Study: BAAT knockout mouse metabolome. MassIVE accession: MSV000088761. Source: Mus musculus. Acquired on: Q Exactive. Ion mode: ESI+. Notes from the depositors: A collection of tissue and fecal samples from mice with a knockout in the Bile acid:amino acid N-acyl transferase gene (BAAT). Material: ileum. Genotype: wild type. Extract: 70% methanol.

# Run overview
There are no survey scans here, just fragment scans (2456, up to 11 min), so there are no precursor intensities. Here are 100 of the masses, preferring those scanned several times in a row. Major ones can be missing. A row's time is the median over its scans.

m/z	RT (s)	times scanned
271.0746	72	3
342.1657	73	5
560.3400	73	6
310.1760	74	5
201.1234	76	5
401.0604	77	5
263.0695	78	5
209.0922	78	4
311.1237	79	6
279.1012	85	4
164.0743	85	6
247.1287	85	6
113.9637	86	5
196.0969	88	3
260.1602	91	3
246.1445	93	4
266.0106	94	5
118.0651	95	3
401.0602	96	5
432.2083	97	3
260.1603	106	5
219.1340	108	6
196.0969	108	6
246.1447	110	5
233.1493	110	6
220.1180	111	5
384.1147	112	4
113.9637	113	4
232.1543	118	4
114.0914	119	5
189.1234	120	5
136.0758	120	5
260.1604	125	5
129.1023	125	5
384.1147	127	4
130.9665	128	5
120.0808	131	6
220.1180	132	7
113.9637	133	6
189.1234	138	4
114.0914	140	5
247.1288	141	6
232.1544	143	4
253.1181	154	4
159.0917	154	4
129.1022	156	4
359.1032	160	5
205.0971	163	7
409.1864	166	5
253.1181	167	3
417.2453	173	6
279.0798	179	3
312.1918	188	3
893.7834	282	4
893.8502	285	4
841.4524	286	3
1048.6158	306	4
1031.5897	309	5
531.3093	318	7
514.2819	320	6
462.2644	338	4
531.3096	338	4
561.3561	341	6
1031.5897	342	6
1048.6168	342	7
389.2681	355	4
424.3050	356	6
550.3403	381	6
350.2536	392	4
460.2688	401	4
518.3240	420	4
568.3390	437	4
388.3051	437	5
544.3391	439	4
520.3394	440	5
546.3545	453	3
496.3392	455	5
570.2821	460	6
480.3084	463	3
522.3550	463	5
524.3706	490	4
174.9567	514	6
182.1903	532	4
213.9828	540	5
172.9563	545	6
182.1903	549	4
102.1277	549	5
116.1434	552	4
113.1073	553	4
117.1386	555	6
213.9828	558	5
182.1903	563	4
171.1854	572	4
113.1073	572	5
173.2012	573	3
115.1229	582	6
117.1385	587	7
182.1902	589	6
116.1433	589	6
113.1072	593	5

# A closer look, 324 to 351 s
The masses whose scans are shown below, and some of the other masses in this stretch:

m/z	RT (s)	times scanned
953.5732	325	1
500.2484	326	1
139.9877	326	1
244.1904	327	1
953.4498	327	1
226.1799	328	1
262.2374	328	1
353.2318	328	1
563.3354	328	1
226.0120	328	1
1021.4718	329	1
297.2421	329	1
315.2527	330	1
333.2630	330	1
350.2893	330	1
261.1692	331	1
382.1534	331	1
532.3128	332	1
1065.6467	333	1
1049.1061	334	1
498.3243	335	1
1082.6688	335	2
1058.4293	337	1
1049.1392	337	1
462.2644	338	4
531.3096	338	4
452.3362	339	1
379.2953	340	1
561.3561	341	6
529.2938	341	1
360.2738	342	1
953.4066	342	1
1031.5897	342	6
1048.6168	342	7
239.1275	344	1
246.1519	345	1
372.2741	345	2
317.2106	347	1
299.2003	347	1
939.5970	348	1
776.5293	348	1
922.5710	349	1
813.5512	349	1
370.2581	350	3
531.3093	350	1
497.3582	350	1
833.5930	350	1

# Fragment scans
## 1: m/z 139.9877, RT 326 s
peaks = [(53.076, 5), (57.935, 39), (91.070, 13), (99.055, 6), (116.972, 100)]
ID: Likely inorganic or metal-containing ion. Estimated probability 0.80.

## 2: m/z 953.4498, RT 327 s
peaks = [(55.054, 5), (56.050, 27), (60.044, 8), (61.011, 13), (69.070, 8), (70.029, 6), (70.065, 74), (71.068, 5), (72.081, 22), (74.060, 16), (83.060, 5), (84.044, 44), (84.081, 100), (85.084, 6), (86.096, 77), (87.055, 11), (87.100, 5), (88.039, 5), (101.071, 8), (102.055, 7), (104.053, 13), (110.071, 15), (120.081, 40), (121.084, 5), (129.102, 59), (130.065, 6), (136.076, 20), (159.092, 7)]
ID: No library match. No confident formula. Small ions: 159.092 C10H11N2+, 136.076 C8H10NO+, 130.065 C9H8N+, 129.102 C6H13N2O+, 120.081 C8H10N+, 110.071 C5H8N3+, 102.055 C4H8NO2+, 101.071 C4H9N2O+, 87.055 C3H7N2O+, 86.096 C5H12N+, 84.081 C5H10N+, 84.044 C4H6NO+, 83.060 C4H7N2+, 74.060 C3H8NO+, 72.081 C4H10N+, 70.065 C4H8N+, 70.029 C3H4NO+, 69.070 C5H9+, 60.044 C2H6NO+, 56.050 C3H6N+, 55.054 C4H7+. Often a marker: 136.076 (tyrosine immonium), 120.081 (phenylalanine immonium), 86.096 (leucine or isoleucine immonium); isomers are possible.

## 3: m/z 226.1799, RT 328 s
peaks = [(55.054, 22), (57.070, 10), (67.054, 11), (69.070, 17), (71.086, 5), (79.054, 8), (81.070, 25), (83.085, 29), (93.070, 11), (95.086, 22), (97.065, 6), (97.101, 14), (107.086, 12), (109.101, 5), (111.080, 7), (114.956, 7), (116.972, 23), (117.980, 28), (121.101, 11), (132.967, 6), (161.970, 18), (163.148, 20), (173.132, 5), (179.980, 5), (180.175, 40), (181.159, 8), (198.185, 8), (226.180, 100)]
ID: Tentative composition C13H24NO2+. Estimated probability 0.81.
Candidates for C13H25NO3 [M+H-H2O]+, with the chance of each: 0.11 13-amino-13-oxotridecanoic acid, NC(=O)CCCCCCCCCCCC(=O)O (in silico); 0.89 other
Peak assignments: 226.180: C13H24NO2+ (precursor); 198.185: C12H24NO+ (loss of CO); 181.159: C12H21O+ (loss of CH3NO); 180.175: C12H22N+ (loss of CH2O2); 173.132: C13H17+ (loss of 2 H2O + NH3); 163.148: C12H19+ (loss of CH5NO2); 121.101: C9H13+ (loss of C4H11NO2); 111.080: C7H11O+ (loss of C6H13NO); 109.101: C8H13+ (loss of C5H11NO2); 107.086: C8H11+ (loss of C5H13NO2); 97.101: C7H13+ (loss of C6H11NO2); 97.065: C6H9O+ (loss of C7H15NO); 95.086: C7H11+ (loss of C6H13NO2); 93.070: C7H9+ (loss of C6H15NO2); 83.085: C6H11+ (loss of C7H13NO2); 81.070: C6H9+ (loss of C7H15NO2); 79.054: C6H7+ (loss of C7H17NO2); 71.086: C5H11+ (loss of C8H13NO2); 69.070: C5H9+ (loss of C8H15NO2); 67.054: C5H7+ (loss of C8H17NO2); 57.070: C4H9+ (loss of C9H15NO2); 55.054: C4H7+ (loss of C9H17NO2)

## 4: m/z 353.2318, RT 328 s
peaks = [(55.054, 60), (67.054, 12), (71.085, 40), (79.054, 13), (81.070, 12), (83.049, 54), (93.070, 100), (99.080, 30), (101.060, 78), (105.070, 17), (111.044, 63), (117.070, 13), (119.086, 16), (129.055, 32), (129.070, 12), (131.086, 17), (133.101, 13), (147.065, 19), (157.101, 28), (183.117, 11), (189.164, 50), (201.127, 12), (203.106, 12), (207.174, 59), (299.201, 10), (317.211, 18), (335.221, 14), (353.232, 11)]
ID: Tentatively PGI2, CCCCCC(O)C=CC1C(O)CC2OC(=CCCCC(=O)O)CC21 or a related isomer (C20H32O5, [M+H]+). Estimated probability 0.53.
Peak assignments: 353.232: C20H33O5+ (precursor); 335.221: C20H31O4+ (loss of H2O); 317.211: C20H29O3+ (loss of 2 H2O); 299.201: C20H27O2+ (loss of 3 H2O); 207.174: C14H23O+ (loss of C6H10O4); 189.164: C14H21+ (loss of C6H12O5); 183.117: C14H15+; 157.101: C12H13+; 147.065: C6H11O4+; 133.101: C10H13+; 131.086: C10H11+; 129.070: C10H9+; 129.055: C6H9O3+; 119.086: C9H11+; 117.070: C9H9+; 111.044: C6H7O2+; 105.070: C8H9+; 101.060: C5H9O2+; 99.080: C6H11O+; 93.070: C7H9+; 83.049: C5H7O+; 81.070: C6H9+; 79.054: C6H7+; 71.085: C5H11+; 67.054: C5H7+; 55.054: C4H7+

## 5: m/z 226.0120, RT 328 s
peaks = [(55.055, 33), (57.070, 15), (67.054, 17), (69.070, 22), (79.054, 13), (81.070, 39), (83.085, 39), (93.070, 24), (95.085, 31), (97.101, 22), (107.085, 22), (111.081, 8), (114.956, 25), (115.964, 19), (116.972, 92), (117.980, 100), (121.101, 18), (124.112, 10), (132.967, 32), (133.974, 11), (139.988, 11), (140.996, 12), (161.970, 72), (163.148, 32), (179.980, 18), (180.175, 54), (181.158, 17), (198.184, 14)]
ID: Likely inorganic or metal-containing ion. A better scan would help confirm this. Estimated probability 0.78.

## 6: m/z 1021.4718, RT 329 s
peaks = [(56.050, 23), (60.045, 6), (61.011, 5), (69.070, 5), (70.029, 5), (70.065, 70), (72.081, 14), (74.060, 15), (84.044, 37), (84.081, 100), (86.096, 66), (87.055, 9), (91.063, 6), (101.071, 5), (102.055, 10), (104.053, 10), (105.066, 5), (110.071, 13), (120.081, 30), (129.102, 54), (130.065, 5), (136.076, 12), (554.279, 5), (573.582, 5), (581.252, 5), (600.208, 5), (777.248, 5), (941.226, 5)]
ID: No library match. No confident formula. Small ions: 136.076 C8H10NO+, 129.102 C6H13N2O+, 120.081 C8H10N+, 110.071 C5H8N3+, 105.066 C3H9N2O2+, 102.055 C4H8NO2+, 101.071 C4H9N2O+, 87.055 C3H7N2O+, 86.096 C5H12N+, 84.081 C5H10N+, 84.044 C4H6NO+, 74.060 C3H8NO+, 72.081 C4H10N+, 70.065 C4H8N+, 70.029 C3H4NO+, 60.045 C2H6NO+, 56.050 C3H6N+. Often a marker: 120.081 (phenylalanine immonium), 86.096 (leucine or isoleucine immonium), 84.081 (lysine or pipecolate immonium); isomers are possible.

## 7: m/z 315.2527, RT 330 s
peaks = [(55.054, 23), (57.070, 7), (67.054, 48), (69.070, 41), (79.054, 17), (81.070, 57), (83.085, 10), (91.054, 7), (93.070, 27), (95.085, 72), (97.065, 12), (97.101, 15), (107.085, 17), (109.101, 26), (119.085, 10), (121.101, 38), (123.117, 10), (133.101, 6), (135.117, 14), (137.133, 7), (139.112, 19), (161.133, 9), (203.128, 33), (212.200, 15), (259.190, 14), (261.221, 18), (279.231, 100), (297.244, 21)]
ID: Tentatively the lipid FA 18:1;O2 (C18H34O4, [M+H]+). Estimated probability 0.55.
Peak assignments: 279.231: C18H31O2+ (loss of 2 H2O); 261.221: C18H29O+ (loss of 3 H2O); 259.190: C14H27O4+ (loss of C4H8); 203.128: C10H19O4+ (loss of C8H16); 161.133: C12H17+; 139.112: C9H15O+ (loss of C9H20O3); 137.133: C10H17+ (loss of C8H18O4); 135.117: C10H15+; 133.101: C10H13+; 123.117: C9H15+ (loss of C9H20O4); 121.101: C9H13+; 119.085: C9H11+; 109.101: C8H13+; 107.085: C8H11+; 97.101: C7H13+; 97.065: C6H9O+; 95.085: C7H11+; 93.070: C7H9+; 91.054: C7H7+; 83.085: C6H11+; 81.070: C6H9+; 79.054: C6H7+; 69.070: C5H9+; 67.054: C5H7+; 57.070: C4H9+; 55.054: C4H7+

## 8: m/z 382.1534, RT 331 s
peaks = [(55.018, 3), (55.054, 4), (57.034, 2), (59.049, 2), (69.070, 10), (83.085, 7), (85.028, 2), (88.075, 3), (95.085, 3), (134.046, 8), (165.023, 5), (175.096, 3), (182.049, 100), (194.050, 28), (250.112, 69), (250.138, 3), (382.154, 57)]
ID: Likely CSc1nc(NCC=C(C)C)c2ncn(C3OC(CO)C(O)C3O)c2n1 (C16H23N5O4S, [M+H]+). Estimated probability 0.77. Class: Purine nucleosides.
Candidates for C16H23N5O4S [M+H]+, with the chance of each: 0.77 CSc1nc(NCC=C(C)C)c2ncn(C3OC(CO)C(O)C3O)c2n1; 0.23 other
Peak assignments: 382.154: C16H24N5O4S+ (precursor); 250.112: C11H16N5S+ (*n1cnc2c(NCC=C(C)C)nc(SC)nc21); 194.050: C7H8N5S+ (loss of C9H16O4); 182.049: C6H8N5S+; 165.023: C6H5N4S+; 134.046: C5H4N5+; 83.085: C6H11+; 69.070: C5H9+ (*CC=C(C)C); 55.054: C4H7+ (*C=C(C)C)

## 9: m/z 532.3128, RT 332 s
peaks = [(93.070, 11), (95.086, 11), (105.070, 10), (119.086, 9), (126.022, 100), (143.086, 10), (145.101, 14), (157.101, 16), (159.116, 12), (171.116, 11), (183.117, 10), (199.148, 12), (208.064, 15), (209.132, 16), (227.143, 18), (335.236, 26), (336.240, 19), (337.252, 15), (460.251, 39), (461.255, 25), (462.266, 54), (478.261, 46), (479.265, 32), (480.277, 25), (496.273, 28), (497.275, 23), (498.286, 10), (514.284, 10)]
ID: Likely formula C26H43NO7S ([M+NH4]+, ion C26H47N2O7S+). Estimated probability 0.90. Class: Steroids and steroid derivatives. What was isolated is the M+1 isotope of that ion.

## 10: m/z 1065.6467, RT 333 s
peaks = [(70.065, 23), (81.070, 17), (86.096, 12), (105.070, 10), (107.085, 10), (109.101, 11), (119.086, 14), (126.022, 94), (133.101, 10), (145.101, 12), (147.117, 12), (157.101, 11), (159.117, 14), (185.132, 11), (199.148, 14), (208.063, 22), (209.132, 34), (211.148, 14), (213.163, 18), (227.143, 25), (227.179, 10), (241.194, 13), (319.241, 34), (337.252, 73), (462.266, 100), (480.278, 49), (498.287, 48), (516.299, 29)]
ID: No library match. No confident formula. Small ions: 159.117 C12H15+, 157.101 C12H13+, 147.117 C11H15+, 145.101 C11H13+, 133.101 C10H13+, 119.086 C9H11+, 109.101 C8H13+, 107.085 C8H11+, 105.070 C8H9+, 86.096 C5H12N+, 81.070 C6H9+, 70.065 C4H8N+. Often a marker: 70.065 (proline immonium); isomers are possible.

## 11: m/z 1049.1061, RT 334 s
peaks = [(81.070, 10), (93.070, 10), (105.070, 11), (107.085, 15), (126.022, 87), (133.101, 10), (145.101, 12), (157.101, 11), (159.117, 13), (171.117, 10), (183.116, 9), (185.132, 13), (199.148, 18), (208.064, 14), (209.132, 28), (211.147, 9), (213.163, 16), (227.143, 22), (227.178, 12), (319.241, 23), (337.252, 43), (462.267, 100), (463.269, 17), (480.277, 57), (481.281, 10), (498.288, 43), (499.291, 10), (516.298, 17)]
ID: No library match. No confident formula. Small ions: 171.117 C13H15+, 159.117 C12H15+, 157.101 C12H13+, 145.101 C11H13+, 133.101 C10H13+, 107.085 C8H11+, 105.070 C8H9+, 93.070 C7H9+, 81.070 C6H9+.

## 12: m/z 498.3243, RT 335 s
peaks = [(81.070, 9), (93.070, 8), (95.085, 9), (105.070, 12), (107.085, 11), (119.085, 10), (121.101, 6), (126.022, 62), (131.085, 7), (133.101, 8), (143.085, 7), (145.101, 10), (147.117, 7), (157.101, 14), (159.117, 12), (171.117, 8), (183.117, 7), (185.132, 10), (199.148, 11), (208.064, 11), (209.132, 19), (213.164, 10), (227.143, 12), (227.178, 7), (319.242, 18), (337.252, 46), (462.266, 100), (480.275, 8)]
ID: Tentative composition C27H48NO5S+. Estimated probability 0.55.
Candidates for C27H47NO5S [M+H]+, with the chance of each: 0.05 CC(CCC(=O)NCCS(=O)(=O)O)C1CCC2C3CC(C)C4CC(O)CCC4(C)C3CCC12C; 0.04 CC1CCC2(C)C(C1)CC(O)C1C2CCC2(C)C(C(C)CCC(=O)NCCS(=O)(=O)O)CCC12; 0.04 COC1CCC2(C)C(CCC3C2CCC2(C)C(C(C)CCC(=O)NCCS(=O)(=O)O)CCC32)C1 (in silico); 0.04 CC1CC2CC(O)CCC2(C)C2CCC3(C)C(C(C)CCC(=O)NCCS(=O)(=O)O)CCC3C12 (in silico); 0.04 CC(CCC(=O)NCCS(=O)(=O)O)C1CCC2C1(C)CCC1C3(C)CCCCC3CC(O)C12C; 0.79 other
Peak assignments: 337.252: C24H33O+; 319.242: C24H31+; 227.178: C17H23+; 227.143: C16H19O+; 213.164: C16H21+; 209.132: C16H17+; 208.064: C7H14NO4S+; 199.148: C15H19+; 185.132: C14H17+; 183.117: C14H15+; 171.117: C13H15+; 159.117: C12H15+; 157.101: C12H13+; 147.117: C11H15+; 145.101: C11H13+; 143.085: C11H11+; 133.101: C10H13+; 131.085: C10H11+; 126.022: C2H8NO3S+; 121.101: C9H13+; 119.085: C9H11+; 107.085: C8H11+; 105.070: C8H9+; 95.085: C7H11+; 93.070: C7H9+; 81.070: C6H9+

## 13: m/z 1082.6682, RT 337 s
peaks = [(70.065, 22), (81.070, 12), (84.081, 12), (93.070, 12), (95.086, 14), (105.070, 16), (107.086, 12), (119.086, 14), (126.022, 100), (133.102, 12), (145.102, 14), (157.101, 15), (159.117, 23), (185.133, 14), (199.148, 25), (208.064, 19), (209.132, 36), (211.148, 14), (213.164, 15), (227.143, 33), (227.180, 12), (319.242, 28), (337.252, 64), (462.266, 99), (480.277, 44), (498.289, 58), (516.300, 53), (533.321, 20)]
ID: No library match. No confident formula. Small ions: 159.117 C12H15+, 157.101 C12H13+, 133.102 C10H13+, 119.086 C9H11+, 107.086 C8H11+, 105.070 C8H9+, 95.086 C7H11+, 93.070 C7H9+, 84.081 C5H10N+, 81.070 C6H9+, 70.065 C4H8N+. Often a marker: 70.065 (proline immonium); isomers are possible.

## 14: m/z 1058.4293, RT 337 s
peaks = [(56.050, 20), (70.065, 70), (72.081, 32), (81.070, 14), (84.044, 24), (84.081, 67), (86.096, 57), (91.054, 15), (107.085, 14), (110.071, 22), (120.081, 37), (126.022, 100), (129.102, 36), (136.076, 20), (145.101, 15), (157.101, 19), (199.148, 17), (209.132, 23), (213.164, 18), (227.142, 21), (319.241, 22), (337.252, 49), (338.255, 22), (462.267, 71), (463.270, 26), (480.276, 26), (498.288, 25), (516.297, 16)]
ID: Tentative composition C44H69KN13O11S2+. Estimated probability 0.59.
Peak assignments: 227.142: C16H19O+; 213.164: C16H21+; 199.148: C15H19+; 157.101: C12H13+; 145.101: C11H13+; 136.076: C8H10NO+; 129.102: C6H13N2O+; 126.022: C2H8NO3S+; 120.081: C8H10N+; 110.071: C5H8N3+; 107.085: C8H11+; 91.054: C7H7+; 86.096: C5H12N+; 84.081: C5H10N+; 84.044: C4H6NO+; 81.070: C6H9+; 72.081: C4H10N+; 70.065: C4H8N+; 56.050: C3H6N+

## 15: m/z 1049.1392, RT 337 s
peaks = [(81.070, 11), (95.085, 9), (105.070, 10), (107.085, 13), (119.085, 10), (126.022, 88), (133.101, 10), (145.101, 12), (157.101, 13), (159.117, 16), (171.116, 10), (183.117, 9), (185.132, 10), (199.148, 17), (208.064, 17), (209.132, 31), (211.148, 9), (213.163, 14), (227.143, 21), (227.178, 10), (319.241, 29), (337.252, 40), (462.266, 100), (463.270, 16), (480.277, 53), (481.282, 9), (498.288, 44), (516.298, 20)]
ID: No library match. No confident formula. Small ions: 171.116 C13H15+, 159.117 C12H15+, 157.101 C12H13+, 145.101 C11H13+, 133.101 C10H13+, 119.085 C9H11+, 107.085 C8H11+, 105.070 C8H9+, 95.085 C7H11+, 81.070 C6H9+.

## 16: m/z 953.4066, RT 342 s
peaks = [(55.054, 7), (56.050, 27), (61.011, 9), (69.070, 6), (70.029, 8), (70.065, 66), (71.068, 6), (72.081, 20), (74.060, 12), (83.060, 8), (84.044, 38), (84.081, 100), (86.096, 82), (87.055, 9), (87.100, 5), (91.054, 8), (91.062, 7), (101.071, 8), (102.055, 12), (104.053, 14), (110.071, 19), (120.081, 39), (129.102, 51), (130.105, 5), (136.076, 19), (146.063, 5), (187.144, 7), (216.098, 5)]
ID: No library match. No confident formula. Small ions: 136.076 C8H10NO+, 129.102 C6H13N2O+, 120.081 C8H10N+, 110.071 C5H8N3+, 102.055 C4H8NO2+, 101.071 C4H9N2O+, 91.054 C7H7+, 87.055 C3H7N2O+, 86.096 C5H12N+, 84.081 C5H10N+, 84.044 C4H6NO+, 83.060 C4H7N2+, 74.060 C3H8NO+, 72.081 C4H10N+, 70.065 C4H8N+, 70.029 C3H4NO+, 69.070 C5H9+, 56.050 C3H6N+, 55.054 C4H7+. Often a marker: 136.076 (tyrosine immonium), 120.081 (phenylalanine immonium), 110.071 (histidine immonium); isomers are possible.

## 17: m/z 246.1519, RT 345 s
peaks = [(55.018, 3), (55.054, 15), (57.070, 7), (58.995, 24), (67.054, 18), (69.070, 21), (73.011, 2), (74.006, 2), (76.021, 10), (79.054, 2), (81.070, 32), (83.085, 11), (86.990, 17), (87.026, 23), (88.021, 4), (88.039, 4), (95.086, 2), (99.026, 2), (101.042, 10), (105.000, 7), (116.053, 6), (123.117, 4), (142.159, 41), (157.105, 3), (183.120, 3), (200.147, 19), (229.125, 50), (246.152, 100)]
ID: Likely 2-octyl-1,3-thiazolidine-4-carboxylic acid, CCCCCCCCC1NC(C(=O)O)CS1 (C12H23NO2S, [M+H]+). Estimated probability 0.70. Class: Carboxylic acids and derivatives.
Candidates for C12H23NO2S [M+H]+, with the chance of each: 0.70 2-octyl-1,3-thiazolidine-4-carboxylic acid, CCCCCCCCC1NC(C(=O)O)CS1; 0.30 other
Peak assignments: 246.152: C12H24NO2S+ (precursor); 229.125: C12H21O2S+ (loss of NH3); 200.147: C11H22NS+ (loss of CH2O2); 183.120: C11H19S+ (loss of CH5NO2); 157.105: C9H17S+ (loss of C3H7NO2); 142.159: C9H20N+ (loss of C3H4O2S); 123.117: C9H15+ (loss of C3H9NO2S); 116.053: C5H10NS+ (loss of C7H14O2); 105.000: C3H5O2S+ (loss of C9H19N); 101.042: C5H9S+ (loss of C7H15NO2); 99.026: C5H7S+ (loss of C7H17NO2); 95.086: C7H11+ (loss of C5H13NO2S); 88.039: C3H6NO2+ (loss of C9H18S); 88.021: C3H6NS+ (loss of C9H18O2); 87.026: C4H7S+ (loss of C8H17NO2); 86.990: C3H3OS+ (loss of C9H21NO); 83.085: C6H11+ (loss of C6H13NO2S); 81.070: C6H9+ (loss of C6H15NO2S); 79.054: C6H7+; 76.021: C2H6NS+ (loss of C10H18O2); 69.070: C5H9+ (loss of C7H15NO2S); 67.054: C5H7+ (loss of C7H17NO2S); 58.995: C2H3S+ (loss of C10H21NO2); 57.070: C4H9+ (*CCCC); 55.054: C4H7+ (loss of C8H17NO2S); 55.018: C3H3O+ (loss of C9H21NOS)

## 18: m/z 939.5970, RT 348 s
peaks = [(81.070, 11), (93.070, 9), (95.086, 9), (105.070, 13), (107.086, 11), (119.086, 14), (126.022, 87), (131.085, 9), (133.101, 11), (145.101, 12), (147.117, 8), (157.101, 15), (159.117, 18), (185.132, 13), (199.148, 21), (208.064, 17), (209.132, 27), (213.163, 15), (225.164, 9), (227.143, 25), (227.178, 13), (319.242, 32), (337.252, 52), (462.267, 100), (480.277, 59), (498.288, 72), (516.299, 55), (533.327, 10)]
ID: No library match. No confident formula. Small ions: 159.117 C12H15+, 157.101 C12H13+, 147.117 C11H15+, 145.101 C11H13+, 133.101 C10H13+, 131.085 C10H11+, 119.086 C9H11+, 107.086 C8H11+, 105.070 C8H9+, 95.086 C7H11+, 93.070 C7H9+, 81.070 C6H9+.

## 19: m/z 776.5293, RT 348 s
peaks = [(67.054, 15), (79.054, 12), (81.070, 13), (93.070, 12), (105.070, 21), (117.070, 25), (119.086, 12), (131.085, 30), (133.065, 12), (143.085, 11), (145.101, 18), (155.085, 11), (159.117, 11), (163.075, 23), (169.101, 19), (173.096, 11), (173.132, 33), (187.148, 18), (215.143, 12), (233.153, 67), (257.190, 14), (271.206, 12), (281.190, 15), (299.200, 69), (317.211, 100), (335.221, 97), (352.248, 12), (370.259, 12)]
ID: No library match. No confident formula. Small ions: 173.132 C13H17+, 169.101 C13H13+, 159.117 C12H15+, 155.085 C12H11+, 145.101 C11H13+, 143.085 C11H11+, 131.085 C10H11+, 119.086 C9H11+, 117.070 C9H9+, 105.070 C8H9+, 93.070 C7H9+, 81.070 C6H9+, 79.054 C6H7+, 67.054 C5H7+.

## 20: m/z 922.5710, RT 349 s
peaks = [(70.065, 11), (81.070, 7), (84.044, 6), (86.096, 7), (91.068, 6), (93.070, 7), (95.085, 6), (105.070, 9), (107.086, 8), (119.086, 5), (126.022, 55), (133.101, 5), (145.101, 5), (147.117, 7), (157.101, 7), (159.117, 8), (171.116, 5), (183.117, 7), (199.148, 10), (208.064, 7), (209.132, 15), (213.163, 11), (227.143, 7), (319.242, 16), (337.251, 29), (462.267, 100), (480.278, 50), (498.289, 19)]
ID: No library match. No confident formula. Small ions: 171.116 C13H15+, 159.117 C12H15+, 157.101 C12H13+, 147.117 C11H15+, 145.101 C11H13+, 133.101 C10H13+, 119.086 C9H11+, 107.086 C8H11+, 105.070 C8H9+, 95.085 C7H11+, 93.070 C7H9+, 86.096 C5H12N+, 84.044 C4H6NO+, 81.070 C6H9+, 70.065 C4H8N+.

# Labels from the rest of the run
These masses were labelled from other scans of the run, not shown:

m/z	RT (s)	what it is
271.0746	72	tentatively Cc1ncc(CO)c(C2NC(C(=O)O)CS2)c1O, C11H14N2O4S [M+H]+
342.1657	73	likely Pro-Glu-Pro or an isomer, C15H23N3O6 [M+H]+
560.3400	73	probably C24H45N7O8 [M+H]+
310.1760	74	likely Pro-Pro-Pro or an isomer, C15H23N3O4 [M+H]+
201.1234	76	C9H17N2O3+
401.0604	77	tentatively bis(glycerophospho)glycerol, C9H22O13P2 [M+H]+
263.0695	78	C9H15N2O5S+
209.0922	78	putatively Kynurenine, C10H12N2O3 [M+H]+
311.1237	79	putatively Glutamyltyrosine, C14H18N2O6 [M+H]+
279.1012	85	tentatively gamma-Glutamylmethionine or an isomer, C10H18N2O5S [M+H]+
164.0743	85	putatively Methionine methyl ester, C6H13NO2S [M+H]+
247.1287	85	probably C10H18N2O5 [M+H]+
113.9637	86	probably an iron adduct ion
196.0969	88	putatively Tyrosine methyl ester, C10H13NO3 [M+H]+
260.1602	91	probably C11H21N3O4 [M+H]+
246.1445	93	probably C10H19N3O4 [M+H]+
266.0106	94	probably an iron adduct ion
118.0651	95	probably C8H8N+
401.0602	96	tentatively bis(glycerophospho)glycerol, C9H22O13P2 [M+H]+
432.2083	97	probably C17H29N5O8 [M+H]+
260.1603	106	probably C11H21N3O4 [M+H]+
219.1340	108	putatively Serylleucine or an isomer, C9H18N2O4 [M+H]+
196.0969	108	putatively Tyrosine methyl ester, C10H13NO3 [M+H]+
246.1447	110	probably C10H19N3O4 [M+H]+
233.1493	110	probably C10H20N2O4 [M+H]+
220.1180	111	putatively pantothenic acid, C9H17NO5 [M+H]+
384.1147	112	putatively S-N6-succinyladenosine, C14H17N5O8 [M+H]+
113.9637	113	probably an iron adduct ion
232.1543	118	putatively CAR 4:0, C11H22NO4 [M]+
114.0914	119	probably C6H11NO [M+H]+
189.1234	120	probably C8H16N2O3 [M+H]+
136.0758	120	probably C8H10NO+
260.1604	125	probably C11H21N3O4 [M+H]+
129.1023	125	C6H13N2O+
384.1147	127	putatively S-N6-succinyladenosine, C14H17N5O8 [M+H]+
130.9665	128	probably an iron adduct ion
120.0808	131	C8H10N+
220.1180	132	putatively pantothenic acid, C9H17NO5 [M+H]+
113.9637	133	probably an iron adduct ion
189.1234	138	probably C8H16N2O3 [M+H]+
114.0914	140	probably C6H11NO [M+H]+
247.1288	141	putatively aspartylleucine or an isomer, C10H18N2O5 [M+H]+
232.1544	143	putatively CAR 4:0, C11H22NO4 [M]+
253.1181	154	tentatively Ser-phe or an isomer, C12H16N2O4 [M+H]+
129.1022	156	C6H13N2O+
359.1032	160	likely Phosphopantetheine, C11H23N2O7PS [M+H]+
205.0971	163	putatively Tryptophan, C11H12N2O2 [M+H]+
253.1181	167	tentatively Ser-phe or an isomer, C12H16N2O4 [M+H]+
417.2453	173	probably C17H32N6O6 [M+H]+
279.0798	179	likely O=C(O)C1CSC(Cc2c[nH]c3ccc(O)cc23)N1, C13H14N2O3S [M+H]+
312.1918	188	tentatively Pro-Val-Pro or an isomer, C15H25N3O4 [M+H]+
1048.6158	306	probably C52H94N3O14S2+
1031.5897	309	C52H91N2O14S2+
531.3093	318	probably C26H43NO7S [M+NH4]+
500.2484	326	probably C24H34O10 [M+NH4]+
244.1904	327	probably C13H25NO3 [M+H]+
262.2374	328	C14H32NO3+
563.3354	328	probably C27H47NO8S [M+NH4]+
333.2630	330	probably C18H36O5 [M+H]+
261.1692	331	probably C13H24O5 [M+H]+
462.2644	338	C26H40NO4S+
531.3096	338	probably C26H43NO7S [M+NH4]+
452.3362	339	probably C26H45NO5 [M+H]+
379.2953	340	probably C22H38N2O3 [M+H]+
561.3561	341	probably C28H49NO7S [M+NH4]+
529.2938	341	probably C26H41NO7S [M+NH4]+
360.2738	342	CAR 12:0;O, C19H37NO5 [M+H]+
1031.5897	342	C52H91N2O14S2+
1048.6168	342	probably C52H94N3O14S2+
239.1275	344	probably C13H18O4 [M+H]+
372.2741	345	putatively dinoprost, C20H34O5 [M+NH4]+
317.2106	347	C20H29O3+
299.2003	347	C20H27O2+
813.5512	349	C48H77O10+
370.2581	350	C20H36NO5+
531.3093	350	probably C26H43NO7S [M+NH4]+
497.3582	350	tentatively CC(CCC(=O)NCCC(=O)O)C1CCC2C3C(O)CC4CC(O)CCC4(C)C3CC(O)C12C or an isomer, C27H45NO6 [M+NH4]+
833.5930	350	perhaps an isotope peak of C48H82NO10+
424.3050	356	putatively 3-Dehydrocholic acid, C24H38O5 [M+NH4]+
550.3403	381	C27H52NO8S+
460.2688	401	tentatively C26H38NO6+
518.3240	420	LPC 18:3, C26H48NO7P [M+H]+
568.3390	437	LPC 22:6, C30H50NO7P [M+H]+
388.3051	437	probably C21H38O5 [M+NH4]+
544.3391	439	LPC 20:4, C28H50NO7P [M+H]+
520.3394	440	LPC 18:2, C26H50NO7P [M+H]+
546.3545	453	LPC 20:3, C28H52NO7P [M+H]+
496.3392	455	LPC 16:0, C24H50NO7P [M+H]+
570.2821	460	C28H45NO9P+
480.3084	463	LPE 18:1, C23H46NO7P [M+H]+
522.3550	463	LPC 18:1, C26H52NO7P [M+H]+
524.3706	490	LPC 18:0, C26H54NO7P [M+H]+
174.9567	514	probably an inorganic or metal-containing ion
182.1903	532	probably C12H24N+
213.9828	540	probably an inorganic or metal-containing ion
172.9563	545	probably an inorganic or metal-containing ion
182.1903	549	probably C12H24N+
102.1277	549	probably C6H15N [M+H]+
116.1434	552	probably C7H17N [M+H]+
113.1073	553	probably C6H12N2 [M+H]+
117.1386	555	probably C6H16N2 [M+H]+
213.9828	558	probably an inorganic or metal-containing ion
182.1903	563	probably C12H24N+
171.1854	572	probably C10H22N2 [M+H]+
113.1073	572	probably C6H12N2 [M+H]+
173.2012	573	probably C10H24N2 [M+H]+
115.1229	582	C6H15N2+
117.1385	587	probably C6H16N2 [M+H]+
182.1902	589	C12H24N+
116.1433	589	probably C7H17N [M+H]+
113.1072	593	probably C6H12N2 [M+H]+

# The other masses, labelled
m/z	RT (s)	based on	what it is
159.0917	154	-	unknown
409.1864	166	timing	probably [2M+H]+ of the molecule that gives 205.0971 (putatively Tryptophan)
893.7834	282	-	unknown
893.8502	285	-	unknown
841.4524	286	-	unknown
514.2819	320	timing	probably [M+H]+ of the molecule that gives 531.3093 (C26H43NO7S)
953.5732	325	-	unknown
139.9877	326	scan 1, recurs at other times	probably an inorganic or metal-containing ion (perhaps background, or a peak's tail)
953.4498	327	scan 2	unknown
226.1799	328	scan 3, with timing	probably [M+H-H2O]+ of the molecule that gives 244.1904 (C13H25NO3)
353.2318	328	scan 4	tentatively PGI2 or an isomer, C20H32O5 [M+H]+
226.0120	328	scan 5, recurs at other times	probably an inorganic or metal-containing ion (perhaps background, or a peak's tail)
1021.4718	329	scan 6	unknown
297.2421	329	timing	probably [M+H-H2O]+ of the molecule that gives 315.2527 (tentatively FA 18:1;O2)
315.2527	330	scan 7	tentatively FA 18:1;O2, C18H34O4 [M+H]+
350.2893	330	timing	probably [M+NH4]+ of the molecule that gives 333.2630 (C18H36O5)
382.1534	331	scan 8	likely CSc1nc(NCC=C(C)C)c2ncn(C3OC(CO)C(O)C3O)c2n1, C16H23N5O4S [M+H]+
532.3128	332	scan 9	perhaps an isotope peak of C26H47N2O7S+
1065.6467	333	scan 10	unknown
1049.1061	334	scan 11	unknown
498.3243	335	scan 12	tentatively C27H48NO5S+
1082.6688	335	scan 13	unknown
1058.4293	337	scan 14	tentatively C44H69KN13O11S2+
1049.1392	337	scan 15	unknown
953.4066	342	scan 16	unknown
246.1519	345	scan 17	likely 2-octyl-1,3-thiazolidine-4-carboxylic acid, C12H23NO2S [M+H]+
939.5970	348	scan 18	unknown
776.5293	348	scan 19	unknown
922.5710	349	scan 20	unknown
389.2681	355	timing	probably [M+H-H2O]+ of the molecule that gives 424.3050 (putatively 3-Dehydrocholic acid)
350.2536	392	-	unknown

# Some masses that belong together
- At 163 s, 2 masses probably come from one molecule, putatively Tryptophan (C11H12N2O2): 205.0971 [M+H]+ and 409.1864 [2M+H]+.
- At 318 s, 2 masses probably come from one molecule, C26H43NO7S: 531.3093 [M+NH4]+ and 514.2819 [M+H]+.
- At 327 s, 2 masses probably come from one molecule, C13H25NO3: 244.1904 [M+H]+ and 226.1799 [M+H-H2O]+.
- At 330 s, 2 masses probably come from one molecule, tentatively FA 18:1;O2 (C18H34O4): 315.2527 [M+H]+ and 297.2421 [M+H-H2O]+.
- At 330 s, 2 masses probably come from one molecule, C18H36O5: 333.2630 [M+H]+ and 350.2893 [M+NH4]+.
- At 356 s, 2 masses probably come from one molecule, putatively 3-Dehydrocholic acid (C24H38O5): 424.3050 [M+NH4]+ and 389.2681 [M+H-H2O]+.